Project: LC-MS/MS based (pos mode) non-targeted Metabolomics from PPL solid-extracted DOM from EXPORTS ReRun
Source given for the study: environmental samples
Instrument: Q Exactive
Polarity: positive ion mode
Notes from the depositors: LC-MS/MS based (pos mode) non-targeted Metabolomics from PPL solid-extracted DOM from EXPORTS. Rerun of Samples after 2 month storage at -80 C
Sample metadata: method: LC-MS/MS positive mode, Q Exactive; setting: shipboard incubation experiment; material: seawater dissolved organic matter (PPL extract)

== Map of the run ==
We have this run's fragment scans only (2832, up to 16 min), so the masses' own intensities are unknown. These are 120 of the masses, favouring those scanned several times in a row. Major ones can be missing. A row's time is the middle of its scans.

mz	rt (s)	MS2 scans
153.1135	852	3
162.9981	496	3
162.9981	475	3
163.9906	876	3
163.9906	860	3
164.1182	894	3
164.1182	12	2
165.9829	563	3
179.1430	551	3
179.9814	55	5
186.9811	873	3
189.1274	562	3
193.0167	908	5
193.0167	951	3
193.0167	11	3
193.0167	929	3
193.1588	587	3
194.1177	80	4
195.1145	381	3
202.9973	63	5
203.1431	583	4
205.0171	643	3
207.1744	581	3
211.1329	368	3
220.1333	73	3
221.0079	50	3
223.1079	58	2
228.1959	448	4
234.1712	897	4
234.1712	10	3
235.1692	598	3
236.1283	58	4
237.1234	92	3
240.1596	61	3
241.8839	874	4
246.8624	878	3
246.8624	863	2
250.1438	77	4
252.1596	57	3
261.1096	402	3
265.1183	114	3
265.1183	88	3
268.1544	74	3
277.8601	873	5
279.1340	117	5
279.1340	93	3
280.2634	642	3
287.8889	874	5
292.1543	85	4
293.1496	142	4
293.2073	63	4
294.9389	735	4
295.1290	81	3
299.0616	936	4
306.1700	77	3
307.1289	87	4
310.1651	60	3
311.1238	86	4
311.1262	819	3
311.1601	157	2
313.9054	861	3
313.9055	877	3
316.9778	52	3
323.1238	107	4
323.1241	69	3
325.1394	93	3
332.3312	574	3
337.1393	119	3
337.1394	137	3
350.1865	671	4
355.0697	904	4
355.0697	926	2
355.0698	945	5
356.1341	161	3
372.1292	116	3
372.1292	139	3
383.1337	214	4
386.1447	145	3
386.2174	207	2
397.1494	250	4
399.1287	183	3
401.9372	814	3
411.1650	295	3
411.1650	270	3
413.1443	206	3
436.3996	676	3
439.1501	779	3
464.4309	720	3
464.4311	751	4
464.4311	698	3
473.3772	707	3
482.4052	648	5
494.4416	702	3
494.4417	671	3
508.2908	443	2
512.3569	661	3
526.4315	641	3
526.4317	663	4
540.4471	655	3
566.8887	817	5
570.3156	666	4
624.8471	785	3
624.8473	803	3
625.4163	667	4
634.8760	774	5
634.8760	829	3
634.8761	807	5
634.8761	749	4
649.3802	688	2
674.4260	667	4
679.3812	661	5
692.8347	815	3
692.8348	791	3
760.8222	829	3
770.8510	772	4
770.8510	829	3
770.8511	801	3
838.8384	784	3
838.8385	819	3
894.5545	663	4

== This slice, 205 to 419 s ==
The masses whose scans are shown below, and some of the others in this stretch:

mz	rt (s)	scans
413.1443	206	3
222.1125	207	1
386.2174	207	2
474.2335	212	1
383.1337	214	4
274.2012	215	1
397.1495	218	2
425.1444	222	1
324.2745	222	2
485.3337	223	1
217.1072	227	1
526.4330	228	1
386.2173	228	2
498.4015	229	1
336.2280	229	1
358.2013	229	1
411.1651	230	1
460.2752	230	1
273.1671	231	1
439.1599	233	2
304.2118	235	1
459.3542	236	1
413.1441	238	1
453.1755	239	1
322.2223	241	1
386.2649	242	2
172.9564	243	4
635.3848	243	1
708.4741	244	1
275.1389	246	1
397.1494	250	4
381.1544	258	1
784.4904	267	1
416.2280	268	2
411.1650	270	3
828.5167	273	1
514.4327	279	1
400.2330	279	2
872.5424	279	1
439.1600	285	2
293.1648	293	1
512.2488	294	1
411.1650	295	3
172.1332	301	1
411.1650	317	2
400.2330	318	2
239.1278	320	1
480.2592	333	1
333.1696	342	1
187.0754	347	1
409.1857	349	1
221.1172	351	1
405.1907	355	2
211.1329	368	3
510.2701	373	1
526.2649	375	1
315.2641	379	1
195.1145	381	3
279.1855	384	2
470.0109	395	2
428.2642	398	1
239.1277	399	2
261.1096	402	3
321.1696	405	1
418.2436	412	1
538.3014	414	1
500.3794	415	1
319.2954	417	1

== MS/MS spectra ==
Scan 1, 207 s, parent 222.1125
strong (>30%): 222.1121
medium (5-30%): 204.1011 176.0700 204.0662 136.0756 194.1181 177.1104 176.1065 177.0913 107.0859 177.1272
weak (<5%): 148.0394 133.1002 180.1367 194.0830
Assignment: Best ion formula, uncertain: C12H16NO3+.

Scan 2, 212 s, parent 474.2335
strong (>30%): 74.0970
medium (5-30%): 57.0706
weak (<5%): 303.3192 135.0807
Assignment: Fragments with one fitting formula: 74.0970 C4H12N+. Candidate ion formulas, none certain: C22H36NO10+ 0.60.

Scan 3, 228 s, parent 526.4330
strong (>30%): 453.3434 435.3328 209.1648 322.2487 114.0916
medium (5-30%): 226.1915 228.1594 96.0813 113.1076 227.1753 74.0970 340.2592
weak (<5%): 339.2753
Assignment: Fragments with one fitting formula: 114.0916 C6H12NO+, 113.1076 C6H13N2+, 96.0813 C6H10N+, 74.0970 C4H12N+.

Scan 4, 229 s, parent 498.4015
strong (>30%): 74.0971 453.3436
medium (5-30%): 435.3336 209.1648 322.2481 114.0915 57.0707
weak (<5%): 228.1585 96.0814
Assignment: Neutral losses: C2H7N to 453.3436. Fragments with one fitting formula: 114.0915 C6H12NO+.

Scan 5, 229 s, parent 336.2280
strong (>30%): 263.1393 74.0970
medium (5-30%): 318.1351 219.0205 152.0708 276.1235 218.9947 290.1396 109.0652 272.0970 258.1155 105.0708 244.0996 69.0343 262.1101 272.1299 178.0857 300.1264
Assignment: Best ion formula, uncertain: C18H30N3O3+. Another ion of the same compound would help confirm this.
Peak formulas, by exact mass:
  69.0343 = C4H5O+
  74.0970 = C4H12N+
  105.0708 = C8H9+
  109.0652 = C7H9O+
  152.0708 = C8H10NO2+
  178.0857 = C10H12NO2+
  263.1393 = C14H19N2O3+ loss of C4H11N

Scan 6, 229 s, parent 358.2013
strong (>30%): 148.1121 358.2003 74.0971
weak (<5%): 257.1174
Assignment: Best ion formula, uncertain: C21H28NO4+.
Peak formulas, by exact mass:
  74.0971 = C4H12N+
  148.1121 = C10H14N+
  358.2003 = C21H28NO4+ precursor

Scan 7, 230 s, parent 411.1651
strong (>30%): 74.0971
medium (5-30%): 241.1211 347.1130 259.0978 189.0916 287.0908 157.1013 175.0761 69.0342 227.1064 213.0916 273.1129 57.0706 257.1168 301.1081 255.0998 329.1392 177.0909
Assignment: Likely formula C20H26O9 ([M+H]+, ion C20H27O9+).
Peak formulas, by exact mass:
  57.0706 = C4H9+
  69.0342 = C4H5O+
  157.1013 = C12H13+
  175.0761 = C11H11O2+
  177.0909 = C11H13O2+
  189.0916 = C12H13O2+
  213.0916 = C14H13O2+
  227.1064 = C15H15O2+
  257.1168 = C16H17O3+
  259.0978 = C15H15O4+
  273.1129 = C16H17O4+
  301.1081 = C17H17O5+
  329.1392 = C19H21O5+
  347.1130 = C18H19O7+

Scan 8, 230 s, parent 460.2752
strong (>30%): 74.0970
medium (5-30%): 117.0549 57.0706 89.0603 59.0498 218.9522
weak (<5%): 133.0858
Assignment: Best ion formula, uncertain: C19H42NO11+. Likely class: Carboxylic acids and derivatives.
Peak formulas, by exact mass:
  57.0706 = C4H9+
  59.0498 = C3H7O+
  89.0603 = C4H9O2+
  117.0549 = C5H9O3+
  133.0858 = C6H13O3+

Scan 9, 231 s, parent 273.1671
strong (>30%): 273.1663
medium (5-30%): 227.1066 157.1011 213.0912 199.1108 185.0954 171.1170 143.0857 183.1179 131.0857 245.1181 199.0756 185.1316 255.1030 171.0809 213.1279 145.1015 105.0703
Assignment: Ion formula C12H26NaO5+; adduct and structure open. Another ion of the same compound would help confirm this.

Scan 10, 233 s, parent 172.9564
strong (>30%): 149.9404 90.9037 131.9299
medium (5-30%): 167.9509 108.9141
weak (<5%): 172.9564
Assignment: Reads as inorganic or metal-containing ion.

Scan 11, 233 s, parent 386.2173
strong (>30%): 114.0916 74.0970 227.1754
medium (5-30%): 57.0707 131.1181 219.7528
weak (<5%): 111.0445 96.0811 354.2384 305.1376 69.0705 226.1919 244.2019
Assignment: Best ion formula, uncertain: C19H32NO7+. Another ion of the same compound would help confirm this.
Peak formulas, by exact mass:
  57.0707 = C4H9+
  74.0970 = C4H12N+
  96.0811 = C6H10N+
  111.0445 = C6H7O2+
  114.0916 = C6H12NO+

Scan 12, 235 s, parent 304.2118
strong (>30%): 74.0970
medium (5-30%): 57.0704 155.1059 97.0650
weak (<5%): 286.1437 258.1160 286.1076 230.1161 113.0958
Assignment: Candidate ion formulas, none certain: C15H30NO5+ 0.71. Top candidate: [M+H]+ of C15H29NO5. Assuming C15H30NO5+: assigned product ions: 97.0650 C6H9O+, 74.0970 C4H12N+, 57.0704 C4H9+.

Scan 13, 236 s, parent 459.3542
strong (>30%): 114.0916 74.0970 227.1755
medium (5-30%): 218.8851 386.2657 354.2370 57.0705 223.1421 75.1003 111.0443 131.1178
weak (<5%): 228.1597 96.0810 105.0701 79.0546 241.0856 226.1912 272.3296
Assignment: Fragments with one fitting formula: 131.1178 C6H15N2O+, 114.0916 C6H12NO+, 111.0443 C6H7O2+, 74.0970 C4H12N+. Candidate ion formulas, none certain: C23H47N4O5+ 0.16.

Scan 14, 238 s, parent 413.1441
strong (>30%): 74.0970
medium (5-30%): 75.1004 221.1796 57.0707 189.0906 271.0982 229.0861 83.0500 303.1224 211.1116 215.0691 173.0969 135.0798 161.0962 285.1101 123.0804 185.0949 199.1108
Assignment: Ion formula C19H25O10+; adduct and structure open. This scan alone may not settle the call. Much of the strong signal is not assigned to this ion.

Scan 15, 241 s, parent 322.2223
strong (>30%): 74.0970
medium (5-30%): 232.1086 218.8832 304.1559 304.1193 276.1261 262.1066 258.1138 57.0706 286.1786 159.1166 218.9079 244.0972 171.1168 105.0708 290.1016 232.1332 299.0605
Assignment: Fragments with one fitting formula: 74.0970 C4H12N+.

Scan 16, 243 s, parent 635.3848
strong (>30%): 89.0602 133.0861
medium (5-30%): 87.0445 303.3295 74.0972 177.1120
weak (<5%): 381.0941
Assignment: [M+H]+ of C28H58O15, probably HO-PEG14-OH, OCCOCCOCCOCCOCCOCCOCCOCCOCCOCCOCCOCCOCCOCCO. Likely class: Organooxygen compounds.
Ranked candidates for C28H58O15 [M+H]+:
  HO-PEG14-OH, OCCOCCOCCOCCOCCOCCOCCOCCOCCOCCOCCOCCOCCOCCO, p=82%
  none of these, p=18%
Peak formulas, by exact mass:
  87.0445 = C4H7O2+
  89.0602 = C4H9O2+ (piece *CCOCCO)
  133.0861 = C6H13O3+ (piece *CCOCCOCCO)
  177.1120 = C8H17O4+ (piece *CCOCCOCCOCCO)

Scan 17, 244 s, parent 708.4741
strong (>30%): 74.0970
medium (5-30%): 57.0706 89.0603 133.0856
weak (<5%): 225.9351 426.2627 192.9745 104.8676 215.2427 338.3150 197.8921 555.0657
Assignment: Fragments with one fitting formula: 89.0603 C4H9O2+, 74.0970 C4H12N+.

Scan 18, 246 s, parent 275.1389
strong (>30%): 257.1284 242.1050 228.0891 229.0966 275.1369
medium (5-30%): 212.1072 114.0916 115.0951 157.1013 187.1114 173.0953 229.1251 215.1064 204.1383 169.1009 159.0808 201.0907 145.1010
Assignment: Likely formula C15H18N2O3 ([M+H]+, ion C15H19N2O3+).
Peak formulas, by exact mass:
  114.0916 = C6H12NO+
  145.1010 = C11H13+
  157.1013 = C12H13+
  159.0808 = C11H11O+
  169.1009 = C13H13+
  187.1114 = C13H15O+ loss of C2H4N2O2
  201.0907 = C13H13O2+ loss of C2H6N2O
  204.1383 = C13H18NO+ loss of C2HNO2
  212.1072 = C14H14NO+ loss of CH5NO2
  215.1064 = C14H15O2+ loss of CH4N2O
  228.0891 = C13H12N2O2+•
  242.1050 = C14H14N2O2+•
  257.1284 = C15H17N2O2+ loss of H2O
  275.1369 = C15H19N2O3+ precursor

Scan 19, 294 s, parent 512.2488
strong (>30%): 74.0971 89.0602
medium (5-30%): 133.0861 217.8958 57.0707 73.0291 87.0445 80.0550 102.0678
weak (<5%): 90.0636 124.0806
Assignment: Fragments with one fitting formula: 133.0861 C6H13O3+, 89.0602 C4H9O2+, 87.0445 C4H7O2+. Possible markers: 133.0861 (polyethylene glycol unit), 89.0602 (polyethylene glycol unit).

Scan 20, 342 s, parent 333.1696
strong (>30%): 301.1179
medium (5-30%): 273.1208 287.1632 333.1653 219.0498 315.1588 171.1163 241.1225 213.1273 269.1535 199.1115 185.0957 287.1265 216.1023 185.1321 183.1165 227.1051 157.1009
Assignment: Ion formula C19H25O5+; adduct and structure open. This scan alone may not settle the call.
Peak formulas, by exact mass:
  157.1009 = C12H13+
  171.1163 = C13H15+
  183.1165 = C14H15+
  185.0957 = C13H13O+
  185.1321 = C14H17+
  199.1115 = C14H15O+
  213.1273 = C15H17O+
  241.1225 = C16H17O2+ loss of C3H8O3
  269.1535 = C18H21O2+ loss of CH2O2 + H2O
  315.1588 = C19H23O4+ loss of H2O

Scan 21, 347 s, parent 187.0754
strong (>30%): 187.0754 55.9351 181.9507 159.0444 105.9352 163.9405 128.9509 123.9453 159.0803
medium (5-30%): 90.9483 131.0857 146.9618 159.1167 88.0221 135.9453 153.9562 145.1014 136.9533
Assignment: Ion formula C12H11O2+; adduct and structure open. Much of the strong signal is not assigned to this ion.

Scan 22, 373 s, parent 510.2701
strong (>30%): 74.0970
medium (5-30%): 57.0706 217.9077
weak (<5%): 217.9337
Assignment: Fragments with one fitting formula: 74.0970 C4H12N+. Candidate ion formulas, none certain: C26H40NO9+ 0.28.

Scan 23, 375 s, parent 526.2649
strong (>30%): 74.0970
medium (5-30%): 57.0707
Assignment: Fragments with one fitting formula: 74.0970 C4H12N+. Candidate ion formulas, none certain: C26H40NO10+ 0.56.

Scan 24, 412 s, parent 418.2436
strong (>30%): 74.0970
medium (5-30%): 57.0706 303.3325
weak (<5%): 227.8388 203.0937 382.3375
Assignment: Fragments with one fitting formula: 74.0970 C4H12N+. Candidate ion formulas, none certain: C20H36NO8+ 0.31.

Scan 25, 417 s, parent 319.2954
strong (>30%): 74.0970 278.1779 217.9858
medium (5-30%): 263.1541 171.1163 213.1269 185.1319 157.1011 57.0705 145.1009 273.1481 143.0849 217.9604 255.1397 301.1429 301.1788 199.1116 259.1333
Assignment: Fragments with one fitting formula: 74.0970 C4H12N+.

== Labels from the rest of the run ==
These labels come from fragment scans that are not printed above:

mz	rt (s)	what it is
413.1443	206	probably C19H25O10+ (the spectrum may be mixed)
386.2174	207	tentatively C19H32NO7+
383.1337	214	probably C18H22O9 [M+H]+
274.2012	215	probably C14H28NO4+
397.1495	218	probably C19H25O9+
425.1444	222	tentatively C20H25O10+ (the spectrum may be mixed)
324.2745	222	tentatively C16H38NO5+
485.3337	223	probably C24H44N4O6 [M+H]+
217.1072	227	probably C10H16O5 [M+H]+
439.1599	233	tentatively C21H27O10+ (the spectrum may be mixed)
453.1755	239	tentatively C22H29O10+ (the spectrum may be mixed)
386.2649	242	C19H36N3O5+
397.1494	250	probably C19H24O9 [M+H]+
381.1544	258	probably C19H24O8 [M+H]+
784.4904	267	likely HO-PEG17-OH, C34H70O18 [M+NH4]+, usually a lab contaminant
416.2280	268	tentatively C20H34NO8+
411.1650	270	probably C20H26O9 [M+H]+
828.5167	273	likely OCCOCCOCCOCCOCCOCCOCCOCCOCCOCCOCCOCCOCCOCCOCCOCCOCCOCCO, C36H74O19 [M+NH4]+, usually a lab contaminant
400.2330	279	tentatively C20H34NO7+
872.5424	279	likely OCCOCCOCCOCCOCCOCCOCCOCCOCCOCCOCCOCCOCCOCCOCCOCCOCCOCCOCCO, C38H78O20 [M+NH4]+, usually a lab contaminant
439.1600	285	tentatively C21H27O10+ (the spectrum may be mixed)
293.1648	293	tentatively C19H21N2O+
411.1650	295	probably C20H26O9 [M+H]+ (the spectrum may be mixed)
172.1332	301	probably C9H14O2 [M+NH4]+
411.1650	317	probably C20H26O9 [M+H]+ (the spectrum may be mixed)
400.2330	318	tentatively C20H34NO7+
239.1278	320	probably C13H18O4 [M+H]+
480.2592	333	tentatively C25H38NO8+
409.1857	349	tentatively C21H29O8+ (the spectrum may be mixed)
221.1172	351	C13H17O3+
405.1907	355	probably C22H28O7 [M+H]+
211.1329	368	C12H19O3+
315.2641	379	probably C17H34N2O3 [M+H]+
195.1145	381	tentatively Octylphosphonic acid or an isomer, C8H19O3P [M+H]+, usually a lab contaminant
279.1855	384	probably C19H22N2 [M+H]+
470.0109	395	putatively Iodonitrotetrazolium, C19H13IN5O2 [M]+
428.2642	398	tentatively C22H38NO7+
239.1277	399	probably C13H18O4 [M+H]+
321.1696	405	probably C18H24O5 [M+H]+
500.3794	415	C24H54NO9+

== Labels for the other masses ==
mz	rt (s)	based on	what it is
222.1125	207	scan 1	tentatively C12H16NO3+
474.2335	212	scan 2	no label
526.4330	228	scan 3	no label
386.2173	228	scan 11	tentatively C19H32NO7+
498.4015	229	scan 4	no label
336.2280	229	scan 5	tentatively C18H30N3O3+
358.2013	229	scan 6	tentatively C21H28NO4+
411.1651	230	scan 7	probably C20H26O9 [M+H]+
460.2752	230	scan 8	tentatively C19H42NO11+, in a PEG-type series, so probably a contaminant
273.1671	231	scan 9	probably C12H26NaO5+
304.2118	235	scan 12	no label
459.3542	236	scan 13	no label
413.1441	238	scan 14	probably C19H25O10+ (the spectrum may be mixed)
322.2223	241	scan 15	no label
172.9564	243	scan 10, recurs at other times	probably an inorganic or metal-containing ion (perhaps background, or a peak's tail)
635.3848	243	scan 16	likely HO-PEG14-OH, C28H58O15 [M+H]+, usually a lab contaminant
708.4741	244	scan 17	no label
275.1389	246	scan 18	probably C15H18N2O3 [M+H]+
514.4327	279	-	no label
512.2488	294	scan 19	no label
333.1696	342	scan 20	probably C19H25O5+
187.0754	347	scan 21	probably C12H11O2+ (the spectrum may be mixed)
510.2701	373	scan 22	no label
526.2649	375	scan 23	no label
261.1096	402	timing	probably [M+Na]+ of the molecule that gives 239.1277 (C13H18O4)
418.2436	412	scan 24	no label
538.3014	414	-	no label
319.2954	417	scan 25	no label

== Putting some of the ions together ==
- At 399 s, 2 masses probably come from one molecule, C13H18O4: 239.1277 [M+H]+ and 261.1096 [M+Na]+.